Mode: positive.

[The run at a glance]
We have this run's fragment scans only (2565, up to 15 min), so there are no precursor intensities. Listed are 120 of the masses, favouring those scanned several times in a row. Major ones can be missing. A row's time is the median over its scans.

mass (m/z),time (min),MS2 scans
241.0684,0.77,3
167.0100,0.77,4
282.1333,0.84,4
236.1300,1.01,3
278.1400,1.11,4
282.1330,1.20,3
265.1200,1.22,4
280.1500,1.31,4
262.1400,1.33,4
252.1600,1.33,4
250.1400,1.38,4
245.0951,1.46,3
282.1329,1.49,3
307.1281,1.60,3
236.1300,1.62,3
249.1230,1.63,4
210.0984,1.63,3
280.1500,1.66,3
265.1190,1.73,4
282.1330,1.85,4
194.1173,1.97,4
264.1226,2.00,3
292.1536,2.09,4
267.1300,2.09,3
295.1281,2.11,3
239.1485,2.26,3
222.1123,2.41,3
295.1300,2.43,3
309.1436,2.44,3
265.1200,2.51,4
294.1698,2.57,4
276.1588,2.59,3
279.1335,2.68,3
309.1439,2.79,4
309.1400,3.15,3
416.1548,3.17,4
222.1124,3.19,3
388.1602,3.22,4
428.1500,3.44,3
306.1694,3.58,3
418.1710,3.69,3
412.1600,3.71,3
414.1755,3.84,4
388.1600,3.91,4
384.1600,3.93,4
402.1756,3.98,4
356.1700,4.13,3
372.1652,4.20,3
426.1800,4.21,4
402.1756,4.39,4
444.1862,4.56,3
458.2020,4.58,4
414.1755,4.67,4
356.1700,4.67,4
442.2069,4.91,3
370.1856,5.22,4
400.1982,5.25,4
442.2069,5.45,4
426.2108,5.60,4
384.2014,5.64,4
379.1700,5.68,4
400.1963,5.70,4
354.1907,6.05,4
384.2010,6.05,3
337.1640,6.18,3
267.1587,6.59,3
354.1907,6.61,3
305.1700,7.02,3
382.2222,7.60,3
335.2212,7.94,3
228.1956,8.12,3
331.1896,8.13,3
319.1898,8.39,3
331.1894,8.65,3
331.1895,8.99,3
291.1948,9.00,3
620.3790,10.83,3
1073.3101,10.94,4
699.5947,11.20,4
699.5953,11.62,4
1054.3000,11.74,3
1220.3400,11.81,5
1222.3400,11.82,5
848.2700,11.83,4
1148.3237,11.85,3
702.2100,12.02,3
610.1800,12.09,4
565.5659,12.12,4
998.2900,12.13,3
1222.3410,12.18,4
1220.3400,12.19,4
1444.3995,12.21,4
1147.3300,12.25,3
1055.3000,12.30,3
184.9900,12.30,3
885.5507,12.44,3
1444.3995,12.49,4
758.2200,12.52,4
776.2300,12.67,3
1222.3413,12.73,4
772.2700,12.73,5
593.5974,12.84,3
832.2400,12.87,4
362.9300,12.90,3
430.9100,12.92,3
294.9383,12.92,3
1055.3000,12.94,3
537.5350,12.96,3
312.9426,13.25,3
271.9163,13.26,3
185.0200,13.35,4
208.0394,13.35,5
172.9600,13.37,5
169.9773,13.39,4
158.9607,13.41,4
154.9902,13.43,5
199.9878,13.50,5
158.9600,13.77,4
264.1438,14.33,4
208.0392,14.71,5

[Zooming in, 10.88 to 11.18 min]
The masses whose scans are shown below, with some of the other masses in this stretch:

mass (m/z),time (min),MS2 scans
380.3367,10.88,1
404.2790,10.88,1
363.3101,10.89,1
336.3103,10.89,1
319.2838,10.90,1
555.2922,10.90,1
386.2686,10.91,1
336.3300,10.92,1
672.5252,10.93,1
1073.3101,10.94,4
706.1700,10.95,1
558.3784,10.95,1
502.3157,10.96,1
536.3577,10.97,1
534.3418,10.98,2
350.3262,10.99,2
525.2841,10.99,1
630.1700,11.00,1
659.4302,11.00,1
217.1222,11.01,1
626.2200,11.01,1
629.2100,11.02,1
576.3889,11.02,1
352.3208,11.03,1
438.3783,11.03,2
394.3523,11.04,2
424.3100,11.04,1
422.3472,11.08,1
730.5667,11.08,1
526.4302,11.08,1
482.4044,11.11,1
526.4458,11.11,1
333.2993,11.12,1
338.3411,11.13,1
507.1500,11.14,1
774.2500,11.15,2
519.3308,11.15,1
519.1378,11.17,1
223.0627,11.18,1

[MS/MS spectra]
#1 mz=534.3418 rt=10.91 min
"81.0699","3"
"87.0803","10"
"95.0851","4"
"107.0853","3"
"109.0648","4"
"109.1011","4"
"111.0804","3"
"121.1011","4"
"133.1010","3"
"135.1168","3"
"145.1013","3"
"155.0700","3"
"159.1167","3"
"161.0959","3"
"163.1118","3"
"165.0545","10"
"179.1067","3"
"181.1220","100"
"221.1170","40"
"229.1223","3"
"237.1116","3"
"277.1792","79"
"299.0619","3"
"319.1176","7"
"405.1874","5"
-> Composition C30H48NO7+; not identified further.
Peaks:
- m/z 319.1176 C17H19O6+
- m/z 277.1792 C17H25O3+
- m/z 221.1170 C13H17O3+
- m/z 181.1220 C11H17O2+
- m/z 165.0545 C9H9O3+
- m/z 95.0851 C7H11+
- m/z 87.0803 C5H11O+

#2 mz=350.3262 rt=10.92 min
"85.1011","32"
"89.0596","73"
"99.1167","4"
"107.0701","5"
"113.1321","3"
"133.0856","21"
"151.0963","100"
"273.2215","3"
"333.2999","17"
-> Tentatively 2-[2-(2-tridecoxyethoxy)ethoxy]ethanol, CCCCCCCCCCCCCOCCOCCOCCO or a related isomer (C19H40O4, [M+NH4]+). Class: Organooxygen compounds.
Peaks:
- m/z 333.2999 C19H41O4+ (loss of NH3)
- m/z 151.0963 C6H15O4+
- m/z 107.0701 C4H11O3+
- m/z 99.1167 C7H15+
- m/z 85.1011 C6H13+

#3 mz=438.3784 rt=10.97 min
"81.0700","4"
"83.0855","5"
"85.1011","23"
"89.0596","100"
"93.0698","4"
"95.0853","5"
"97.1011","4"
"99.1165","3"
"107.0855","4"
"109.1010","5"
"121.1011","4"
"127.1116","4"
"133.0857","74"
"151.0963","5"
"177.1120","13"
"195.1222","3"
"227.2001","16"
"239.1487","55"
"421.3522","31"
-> Ion C23H52NO6+, likely [M+NH4]+ of C23H48O6; structure open. Class: Organooxygen compounds.
Peaks:
- m/z 421.3522 C23H49O6+ (loss of NH3)
- m/z 239.1487 C10H23O6+
- m/z 227.2001 C14H27O2+
- m/z 151.0963 C6H15O4+
- m/z 127.1116 C8H15O+
- m/z 109.1010 C8H13+
- m/z 95.0853 C7H11+
- m/z 93.0698 C7H9+
- m/z 85.1011 C6H13+
- m/z 83.0855 C6H11+
- m/z 81.0700 C6H9+

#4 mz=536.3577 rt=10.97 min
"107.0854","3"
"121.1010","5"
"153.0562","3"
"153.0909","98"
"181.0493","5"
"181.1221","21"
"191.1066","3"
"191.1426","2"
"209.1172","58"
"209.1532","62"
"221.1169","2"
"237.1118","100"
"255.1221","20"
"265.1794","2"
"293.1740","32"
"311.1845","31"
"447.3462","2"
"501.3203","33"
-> Ion formula probably C30H50NO7+.
Peaks:
- m/z 501.3203 C30H45O6+ (loss of H2O + NH3)
- m/z 311.1845 C17H27O5+
- m/z 293.1740 C17H25O4+
- m/z 255.1221 C13H19O5+
- m/z 237.1118 C13H17O4+
- m/z 209.1532 C13H21O2+
- m/z 209.1172 C12H17O3+
- m/z 181.1221 C11H17O2+
- m/z 181.0493 C9H9O4+
- m/z 153.0909 C9H13O2+
- m/z 121.1010 C9H13+

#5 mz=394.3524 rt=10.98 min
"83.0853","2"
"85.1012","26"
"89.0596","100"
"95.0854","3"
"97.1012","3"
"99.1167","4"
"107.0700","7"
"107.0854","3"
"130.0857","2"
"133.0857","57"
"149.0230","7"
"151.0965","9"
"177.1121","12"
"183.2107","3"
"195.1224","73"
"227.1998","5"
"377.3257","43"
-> Ion C21H48NO5+, likely [M+NH4]+ of C21H44O5; structure open. Class: Organooxygen compounds.
Peaks:
- m/z 377.3257 C21H45O5+ (loss of NH3)
- m/z 195.1224 C8H19O5+
- m/z 151.0965 C6H15O4+
- m/z 107.0700 C4H11O3+
- m/z 99.1167 C7H15+
- m/z 85.1012 C6H13+

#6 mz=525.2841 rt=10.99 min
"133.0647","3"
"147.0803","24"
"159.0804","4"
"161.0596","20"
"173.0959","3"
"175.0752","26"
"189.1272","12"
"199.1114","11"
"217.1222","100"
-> C31H41O7+ fits the precursor's mass; [M+H]+ of C31H40O7. Structure not assigned.
Peaks:
- m/z 217.1222 C14H17O2+
- m/z 199.1114 C14H15O+
- m/z 189.1272 C13H17O+
- m/z 175.0752 C11H11O2+
- m/z 161.0596 C10H9O2+
- m/z 147.0803 C10H11O+

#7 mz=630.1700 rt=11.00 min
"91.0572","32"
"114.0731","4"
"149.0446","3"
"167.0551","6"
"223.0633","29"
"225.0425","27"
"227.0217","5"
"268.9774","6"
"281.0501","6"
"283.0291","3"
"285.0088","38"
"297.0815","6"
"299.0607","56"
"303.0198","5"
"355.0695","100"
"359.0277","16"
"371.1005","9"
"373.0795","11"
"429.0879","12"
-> Reads as siloxane background ion.

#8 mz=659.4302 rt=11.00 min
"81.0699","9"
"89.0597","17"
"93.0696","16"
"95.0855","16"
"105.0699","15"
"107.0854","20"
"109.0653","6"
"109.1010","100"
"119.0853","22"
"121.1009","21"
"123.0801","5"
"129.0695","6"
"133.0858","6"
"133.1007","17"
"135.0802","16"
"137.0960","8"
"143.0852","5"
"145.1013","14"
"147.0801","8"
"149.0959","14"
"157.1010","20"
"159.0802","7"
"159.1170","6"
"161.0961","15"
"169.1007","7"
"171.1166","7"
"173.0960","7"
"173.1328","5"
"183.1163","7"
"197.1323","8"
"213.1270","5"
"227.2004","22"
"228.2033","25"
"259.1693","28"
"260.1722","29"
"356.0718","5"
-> Level 3: C42H58O6 | [M+H]+ | Fucoxanthin or isomer | CC(=O)OC1CC(C)(C)C(=C=CC(C)=CC=CC(C)=CC=CC=C(C)C=CC=C(C)C(=O)CC23OC2(C)CC(O)CC3(C)C)C(C)(O)C1.
Peaks:
- m/z 197.1323 C15H17+
- m/z 183.1163 C14H15+
- m/z 173.1328 C13H17+
- m/z 173.0960 C12H13O+
- m/z 171.1166 C13H15+
- m/z 169.1007 C13H13+
- m/z 161.0961 C11H13O+
- m/z 159.1170 C12H15+
- m/z 159.0802 C11H11O+
- m/z 157.1010 C12H13+
- m/z 149.0959 C10H13O+
- m/z 147.0801 C10H11O+
- m/z 145.1013 C11H13+
- m/z 143.0852 C11H11+
- m/z 137.0960 C9H13O+
- m/z 135.0802 C9H11O+
- m/z 133.1007 C10H13+
- m/z 121.1009 C9H13+
- m/z 119.0853 C9H11+
- m/z 109.1010 C8H13+
- m/z 107.0854 C8H11+
- m/z 105.0699 C8H9+
- m/z 95.0855 C7H11+
- m/z 93.0696 C7H9+
- m/z 81.0699 C6H9+

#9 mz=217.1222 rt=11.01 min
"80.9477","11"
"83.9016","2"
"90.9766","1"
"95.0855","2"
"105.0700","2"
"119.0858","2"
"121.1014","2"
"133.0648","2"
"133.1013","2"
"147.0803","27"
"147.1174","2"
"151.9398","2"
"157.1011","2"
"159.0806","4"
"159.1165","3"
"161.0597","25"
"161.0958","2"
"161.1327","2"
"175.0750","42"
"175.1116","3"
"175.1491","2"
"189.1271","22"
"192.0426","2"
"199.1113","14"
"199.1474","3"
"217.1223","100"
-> Composition C14H17O2+; not identified further.
Peaks:
- m/z 217.1223 precursor
- m/z 199.1113 C14H15O+ (loss of H2O)
- m/z 189.1271 C13H17O+ (loss of CO)
- m/z 175.1116 C12H15O+ (loss of C2H2O)
- m/z 175.0750 C11H11O2+ (loss of C3H6)
- m/z 161.1327 C12H17+ (loss of C2O2)
- m/z 161.0958 C11H13O+ (loss of C3H4O)
- m/z 161.0597 C10H9O2+ (loss of C4H8)
- m/z 159.1165 C12H15+ (loss of C2H2O2)
- m/z 159.0806 C11H11O+ (loss of C3H6O)
- m/z 157.1011 C12H13+ (loss of C2H4O2)
- m/z 147.1174 C11H15+ (loss of C3H2O2)
- m/z 147.0803 C10H11O+ (loss of C4H6O)
- m/z 133.1013 C10H13+ (loss of C4H4O2)
- m/z 133.0648 C9H9O+ (loss of C5H8O)
- m/z 121.1014 C9H13+ (loss of C5H4O2)
- m/z 119.0858 C9H11+ (loss of C5H6O2)
- m/z 105.0700 C8H9+
- m/z 95.0855 C7H11+

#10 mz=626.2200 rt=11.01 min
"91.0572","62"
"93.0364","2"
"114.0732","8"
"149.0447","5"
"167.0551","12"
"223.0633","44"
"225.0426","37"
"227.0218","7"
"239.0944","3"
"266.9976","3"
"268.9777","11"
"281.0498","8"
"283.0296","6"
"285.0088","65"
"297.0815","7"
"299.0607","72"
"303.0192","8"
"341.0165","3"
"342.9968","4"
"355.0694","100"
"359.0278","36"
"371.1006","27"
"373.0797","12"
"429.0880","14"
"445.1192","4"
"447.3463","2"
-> Reads as siloxane background ion.

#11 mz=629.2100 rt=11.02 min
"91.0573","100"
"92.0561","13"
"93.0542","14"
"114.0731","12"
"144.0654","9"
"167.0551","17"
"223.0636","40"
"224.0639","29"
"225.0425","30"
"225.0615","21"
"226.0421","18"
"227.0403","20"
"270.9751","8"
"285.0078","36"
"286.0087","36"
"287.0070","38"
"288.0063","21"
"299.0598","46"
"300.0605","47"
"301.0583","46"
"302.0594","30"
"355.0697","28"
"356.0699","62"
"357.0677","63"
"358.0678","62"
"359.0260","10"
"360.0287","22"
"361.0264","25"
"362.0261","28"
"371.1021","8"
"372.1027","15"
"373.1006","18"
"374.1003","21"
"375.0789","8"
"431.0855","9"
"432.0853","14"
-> Low-mass fragments fit 144.0654 C6H10NO3+, 93.0542 C3H9O3+. No formula scored well. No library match.

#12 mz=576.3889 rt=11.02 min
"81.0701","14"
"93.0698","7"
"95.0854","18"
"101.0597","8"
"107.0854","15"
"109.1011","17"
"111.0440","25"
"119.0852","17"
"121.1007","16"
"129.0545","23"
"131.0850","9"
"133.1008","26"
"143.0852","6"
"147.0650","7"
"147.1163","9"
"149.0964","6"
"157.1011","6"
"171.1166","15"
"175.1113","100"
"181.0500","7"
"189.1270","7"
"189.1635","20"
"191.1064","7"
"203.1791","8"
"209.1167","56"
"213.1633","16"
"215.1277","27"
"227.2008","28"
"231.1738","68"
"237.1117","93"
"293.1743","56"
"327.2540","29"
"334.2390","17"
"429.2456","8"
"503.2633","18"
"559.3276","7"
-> Composition C33H54NO7+; not identified further.
Peaks:
- m/z 327.2540 C22H33NO+•
- m/z 293.1743 C17H25O4+
- m/z 237.1117 C13H17O4+
- m/z 231.1738 C16H23O+
- m/z 227.2008 C14H27O2+
- m/z 215.1277 C11H19O4+
- m/z 213.1633 C16H21+
- m/z 209.1167 C12H17O3+
- m/z 203.1791 C15H23+
- m/z 191.1064 C12H15O2+
- m/z 189.1635 C14H21+
- m/z 189.1270 C13H17O+
- m/z 181.0500 C9H9O4+
- m/z 175.1113 C12H15O+
- m/z 171.1166 C13H15+
- m/z 157.1011 C12H13+
- m/z 149.0964 C10H13O+
- m/z 147.1163 C11H15+
- m/z 147.0650 C6H11O4+
- m/z 143.0852 C11H11+
- m/z 133.1008 C10H13+
- m/z 131.0850 C10H11+
- m/z 129.0545 C6H9O3+
- m/z 121.1007 C9H13+
- m/z 119.0852 C9H11+
- m/z 111.0440 C6H7O2+
- m/z 109.1011 C8H13+
- m/z 107.0854 C8H11+
- m/z 101.0597 C5H9O2+
- m/z 95.0854 C7H11+
- m/z 93.0698 C7H9+
- m/z 81.0701 C6H9+

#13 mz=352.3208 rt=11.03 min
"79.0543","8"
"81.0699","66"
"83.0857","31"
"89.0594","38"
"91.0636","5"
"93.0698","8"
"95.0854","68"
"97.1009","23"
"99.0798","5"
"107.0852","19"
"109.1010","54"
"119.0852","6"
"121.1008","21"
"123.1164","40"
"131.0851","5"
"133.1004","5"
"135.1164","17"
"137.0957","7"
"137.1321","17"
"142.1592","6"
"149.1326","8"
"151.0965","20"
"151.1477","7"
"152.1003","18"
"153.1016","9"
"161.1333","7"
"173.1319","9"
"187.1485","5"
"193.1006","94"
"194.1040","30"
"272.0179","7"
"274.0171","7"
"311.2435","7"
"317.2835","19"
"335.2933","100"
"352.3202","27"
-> A weak lead: FA 22:3, C22H38O2, [M+NH4]+.
Peaks:
- m/z 352.3202 precursor
- m/z 335.2933 C22H39O2+ (loss of NH3)
- m/z 317.2835 C22H37O+ (loss of H2O + NH3)
- m/z 187.1485 C14H19+
- m/z 173.1319 C13H17+
- m/z 151.1477 C11H19+
- m/z 149.1326 C11H17+
- m/z 137.1321 C10H17+
- m/z 137.0957 C9H13O+
- m/z 135.1164 C10H15+
- m/z 133.1004 C10H13+
- m/z 131.0851 C10H11+
- m/z 123.1164 C9H15+
- m/z 121.1008 C9H13+
- m/z 119.0852 C9H11+
- m/z 109.1010 C8H13+
- m/z 107.0852 C8H11+
- m/z 99.0798 C6H11O+
- m/z 97.1009 C7H13+
- m/z 95.0854 C7H11+
- m/z 93.0698 C7H9+
- m/z 83.0857 C6H11+
- m/z 81.0699 C6H9+
- m/z 79.0543 C6H7+

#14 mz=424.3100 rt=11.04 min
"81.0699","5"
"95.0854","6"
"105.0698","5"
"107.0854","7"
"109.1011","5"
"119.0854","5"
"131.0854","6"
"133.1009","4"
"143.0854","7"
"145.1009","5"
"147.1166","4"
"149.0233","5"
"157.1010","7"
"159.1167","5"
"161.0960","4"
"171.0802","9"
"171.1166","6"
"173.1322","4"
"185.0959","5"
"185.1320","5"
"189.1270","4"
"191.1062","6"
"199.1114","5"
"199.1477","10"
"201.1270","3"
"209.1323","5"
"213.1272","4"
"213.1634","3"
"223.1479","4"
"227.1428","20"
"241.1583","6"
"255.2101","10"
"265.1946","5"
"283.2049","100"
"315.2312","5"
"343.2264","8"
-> Low-mass fragments fit 171.1166 C13H15+, 157.1010 C12H13+, 145.1009 C11H13+, 143.0854 C11H11+, 131.0854 C10H11+, 109.1011 C8H13+, 107.0854 C8H11+, 95.0854 C7H11+, 81.0699 C6H9+. No formula scored well. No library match.

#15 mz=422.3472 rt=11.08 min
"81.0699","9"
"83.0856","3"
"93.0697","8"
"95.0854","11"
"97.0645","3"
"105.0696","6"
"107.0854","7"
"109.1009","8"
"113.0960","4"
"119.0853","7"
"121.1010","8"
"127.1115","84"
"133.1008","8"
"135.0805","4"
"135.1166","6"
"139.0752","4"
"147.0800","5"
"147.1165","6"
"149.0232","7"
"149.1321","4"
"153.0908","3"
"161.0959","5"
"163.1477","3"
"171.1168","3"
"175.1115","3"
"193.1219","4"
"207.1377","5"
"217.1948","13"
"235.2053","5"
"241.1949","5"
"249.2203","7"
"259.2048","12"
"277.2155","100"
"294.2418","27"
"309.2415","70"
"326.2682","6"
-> Ion C22H48NO6+, likely [M+NH4]+ of C22H44O6; structure open. This scan alone may not settle the call.
Structure candidates for C22H44O6 [M+NH4]+, most likely first:
- 2-[2-[2-(2-dodecoxyethoxy)ethoxy]ethoxy]ethyl acetate, CCCCCCCCCCCCOCCOCCOCCOCCOC(C)=O: 0.17
- methyl 3-[2-[2-(2-dodecoxyethoxy)ethoxy]ethoxy]propanoate, CCCCCCCCCCCCOCCOCCOCCOCCC(=O)OC: 0.10
- other: 0.73
Peaks:
- m/z 326.2682 C19H36NO3+
- m/z 309.2415 C19H33O3+
- m/z 217.1948 C16H25+
- m/z 207.1377 C13H19O2+
- m/z 193.1219 C12H17O2+
- m/z 161.0959 C11H13O+
- m/z 149.1321 C11H17+
- m/z 147.1165 C11H15+
- m/z 147.0800 C10H11O+
- m/z 139.0752 C8H11O2+
- m/z 135.1166 C10H15+
- m/z 135.0805 C9H11O+
- m/z 133.1008 C10H13+
- m/z 127.1115 C8H15O+
- m/z 121.1010 C9H13+
- m/z 119.0853 C9H11+
- m/z 113.0960 C7H13O+
- m/z 109.1009 C8H13+
- m/z 107.0854 C8H11+
- m/z 105.0696 C8H9+
- m/z 95.0854 C7H11+
- m/z 93.0697 C7H9+
- m/z 81.0699 C6H9+

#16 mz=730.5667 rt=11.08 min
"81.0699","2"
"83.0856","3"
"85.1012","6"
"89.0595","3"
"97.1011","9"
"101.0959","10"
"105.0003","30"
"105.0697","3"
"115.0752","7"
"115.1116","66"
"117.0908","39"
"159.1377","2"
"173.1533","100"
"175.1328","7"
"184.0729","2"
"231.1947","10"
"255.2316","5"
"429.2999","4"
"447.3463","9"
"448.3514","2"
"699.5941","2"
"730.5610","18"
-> Ion formula probably C37H80NO12+.
Peaks:
- m/z 730.5610 precursor
- m/z 255.2316 C16H31O2+
- m/z 231.1947 C13H27O3+
- m/z 175.1328 C9H19O3+
- m/z 173.1533 C10H21O2+
- m/z 117.0908 C6H13O2+
- m/z 115.1116 C7H15O+
- m/z 115.0752 C6H11O2+
- m/z 101.0959 C6H13O+
- m/z 97.1011 C7H13+
- m/z 85.1012 C6H13+

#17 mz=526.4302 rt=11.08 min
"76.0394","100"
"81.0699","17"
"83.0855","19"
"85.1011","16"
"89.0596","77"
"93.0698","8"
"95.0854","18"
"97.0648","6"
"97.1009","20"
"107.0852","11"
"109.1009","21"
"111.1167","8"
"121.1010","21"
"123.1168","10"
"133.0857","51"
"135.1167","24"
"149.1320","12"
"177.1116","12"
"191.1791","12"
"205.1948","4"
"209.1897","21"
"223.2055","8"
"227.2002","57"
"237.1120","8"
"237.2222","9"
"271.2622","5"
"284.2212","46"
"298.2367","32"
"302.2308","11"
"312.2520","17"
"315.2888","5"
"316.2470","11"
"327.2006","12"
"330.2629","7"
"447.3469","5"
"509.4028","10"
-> Ion formula probably C27H60NO8+. This scan alone may not settle the call.
Peaks:
- m/z 509.4028 C27H57O8+ (loss of NH3)
- m/z 327.2006 C14H31O8+
- m/z 284.2212 C16H30NO3+
- m/z 271.2622 C17H35O2+
- m/z 227.2002 C14H27O2+
- m/z 223.2055 C15H27O+
- m/z 209.1897 C14H25O+
- m/z 205.1948 C15H25+
- m/z 191.1791 C14H23+
- m/z 149.1320 C11H17+
- m/z 135.1167 C10H15+
- m/z 123.1168 C9H15+
- m/z 121.1010 C9H13+
- m/z 111.1167 C8H15+
- m/z 109.1009 C8H13+
- m/z 107.0852 C8H11+
- m/z 97.1009 C7H13+
- m/z 97.0648 C6H9O+
- m/z 95.0854 C7H11+
- m/z 93.0698 C7H9+
- m/z 85.1011 C6H13+
- m/z 83.0855 C6H11+
- m/z 81.0699 C6H9+

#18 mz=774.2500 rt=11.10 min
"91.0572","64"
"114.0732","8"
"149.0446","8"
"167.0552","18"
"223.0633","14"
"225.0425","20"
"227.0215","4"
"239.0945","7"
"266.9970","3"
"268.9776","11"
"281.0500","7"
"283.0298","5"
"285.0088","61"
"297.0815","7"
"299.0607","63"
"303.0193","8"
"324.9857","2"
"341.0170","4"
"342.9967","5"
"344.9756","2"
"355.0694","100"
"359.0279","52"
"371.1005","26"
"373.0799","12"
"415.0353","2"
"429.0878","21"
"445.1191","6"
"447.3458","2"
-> Reads as siloxane background ion.

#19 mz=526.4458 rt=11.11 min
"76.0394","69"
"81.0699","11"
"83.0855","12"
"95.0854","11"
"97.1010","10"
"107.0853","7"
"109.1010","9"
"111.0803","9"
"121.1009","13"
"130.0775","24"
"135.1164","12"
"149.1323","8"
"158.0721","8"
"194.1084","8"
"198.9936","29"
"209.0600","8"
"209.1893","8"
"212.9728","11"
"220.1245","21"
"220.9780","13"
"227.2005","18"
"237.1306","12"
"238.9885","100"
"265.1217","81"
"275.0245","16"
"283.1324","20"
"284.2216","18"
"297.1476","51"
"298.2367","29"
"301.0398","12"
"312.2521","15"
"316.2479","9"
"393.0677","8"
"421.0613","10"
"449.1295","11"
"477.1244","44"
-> Composition C31H60NO5+; not identified further. This scan alone may not settle the call.

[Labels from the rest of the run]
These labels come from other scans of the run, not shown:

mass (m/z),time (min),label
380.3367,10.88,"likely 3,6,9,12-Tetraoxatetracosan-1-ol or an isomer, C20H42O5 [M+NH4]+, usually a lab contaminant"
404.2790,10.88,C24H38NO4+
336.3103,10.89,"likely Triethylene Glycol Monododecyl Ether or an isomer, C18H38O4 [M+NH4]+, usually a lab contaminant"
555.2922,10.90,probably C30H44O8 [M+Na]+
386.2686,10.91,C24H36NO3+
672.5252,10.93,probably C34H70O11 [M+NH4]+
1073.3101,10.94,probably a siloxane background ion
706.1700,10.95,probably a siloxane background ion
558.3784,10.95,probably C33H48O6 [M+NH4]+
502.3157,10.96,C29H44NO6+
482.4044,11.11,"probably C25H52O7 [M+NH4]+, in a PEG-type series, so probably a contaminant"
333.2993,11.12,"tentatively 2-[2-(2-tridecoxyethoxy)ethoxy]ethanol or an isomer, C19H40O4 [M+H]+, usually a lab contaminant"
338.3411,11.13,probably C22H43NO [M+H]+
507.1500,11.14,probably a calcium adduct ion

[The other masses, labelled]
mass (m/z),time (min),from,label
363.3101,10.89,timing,"probably [M+H]+ of the molecule that gives 380.3367 (likely 3,6,9,12-Tetraoxatetracosan-1-ol or an isomer), usually a lab contaminant"
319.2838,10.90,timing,"probably [M+H]+ of the molecule that gives 336.3103 (likely Triethylene Glycol Monododecyl Ether or an isomer), usually a lab contaminant"
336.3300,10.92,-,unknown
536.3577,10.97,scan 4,tentatively C30H50NO7+
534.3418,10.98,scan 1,C30H48NO7+
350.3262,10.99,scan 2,"tentatively 2-[2-(2-tridecoxyethoxy)ethoxy]ethanol or an isomer, C19H40O4 [M+NH4]+, usually a lab contaminant"
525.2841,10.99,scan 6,probably C31H40O7 [M+H]+
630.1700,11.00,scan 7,probably a siloxane background ion
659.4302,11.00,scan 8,"tentatively Fucoxanthin or an isomer, C42H58O6 [M+H]+"
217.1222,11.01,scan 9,C14H17O2+
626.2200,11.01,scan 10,probably a siloxane background ion
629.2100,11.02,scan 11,unknown
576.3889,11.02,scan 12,C33H54NO7+
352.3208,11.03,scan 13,"tentatively FA 22:3, C22H38O2 [M+NH4]+"
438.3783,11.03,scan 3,"probably C23H48O6 [M+NH4]+, in a PEG-type series, so probably a contaminant"
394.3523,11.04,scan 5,"probably C21H44O5 [M+NH4]+, in a PEG-type series, so probably a contaminant"
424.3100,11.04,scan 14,unknown
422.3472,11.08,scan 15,probably C22H44O6 [M+NH4]+
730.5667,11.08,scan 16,tentatively C37H80NO12+
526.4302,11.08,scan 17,"tentatively C27H60NO8+, in a PEG-type series, so probably a contaminant"
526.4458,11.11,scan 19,probably C31H60NO5+
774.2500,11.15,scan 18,probably a siloxane background ion
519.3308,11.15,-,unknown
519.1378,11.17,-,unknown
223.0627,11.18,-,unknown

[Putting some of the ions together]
- At 10.88 min, 2 masses probably come from one molecule, likely 3,6,9,12-Tetraoxatetracosan-1-ol or an isomer (C20H42O5), usually a lab contaminant: 380.3367 [M+NH4]+ and 363.3101 [M+H]+.
- At 10.89 min, 2 masses probably come from one molecule, likely Triethylene Glycol Monododecyl Ether or an isomer (C18H38O4), usually a lab contaminant: 336.3103 [M+NH4]+ and 319.2838 [M+H]+.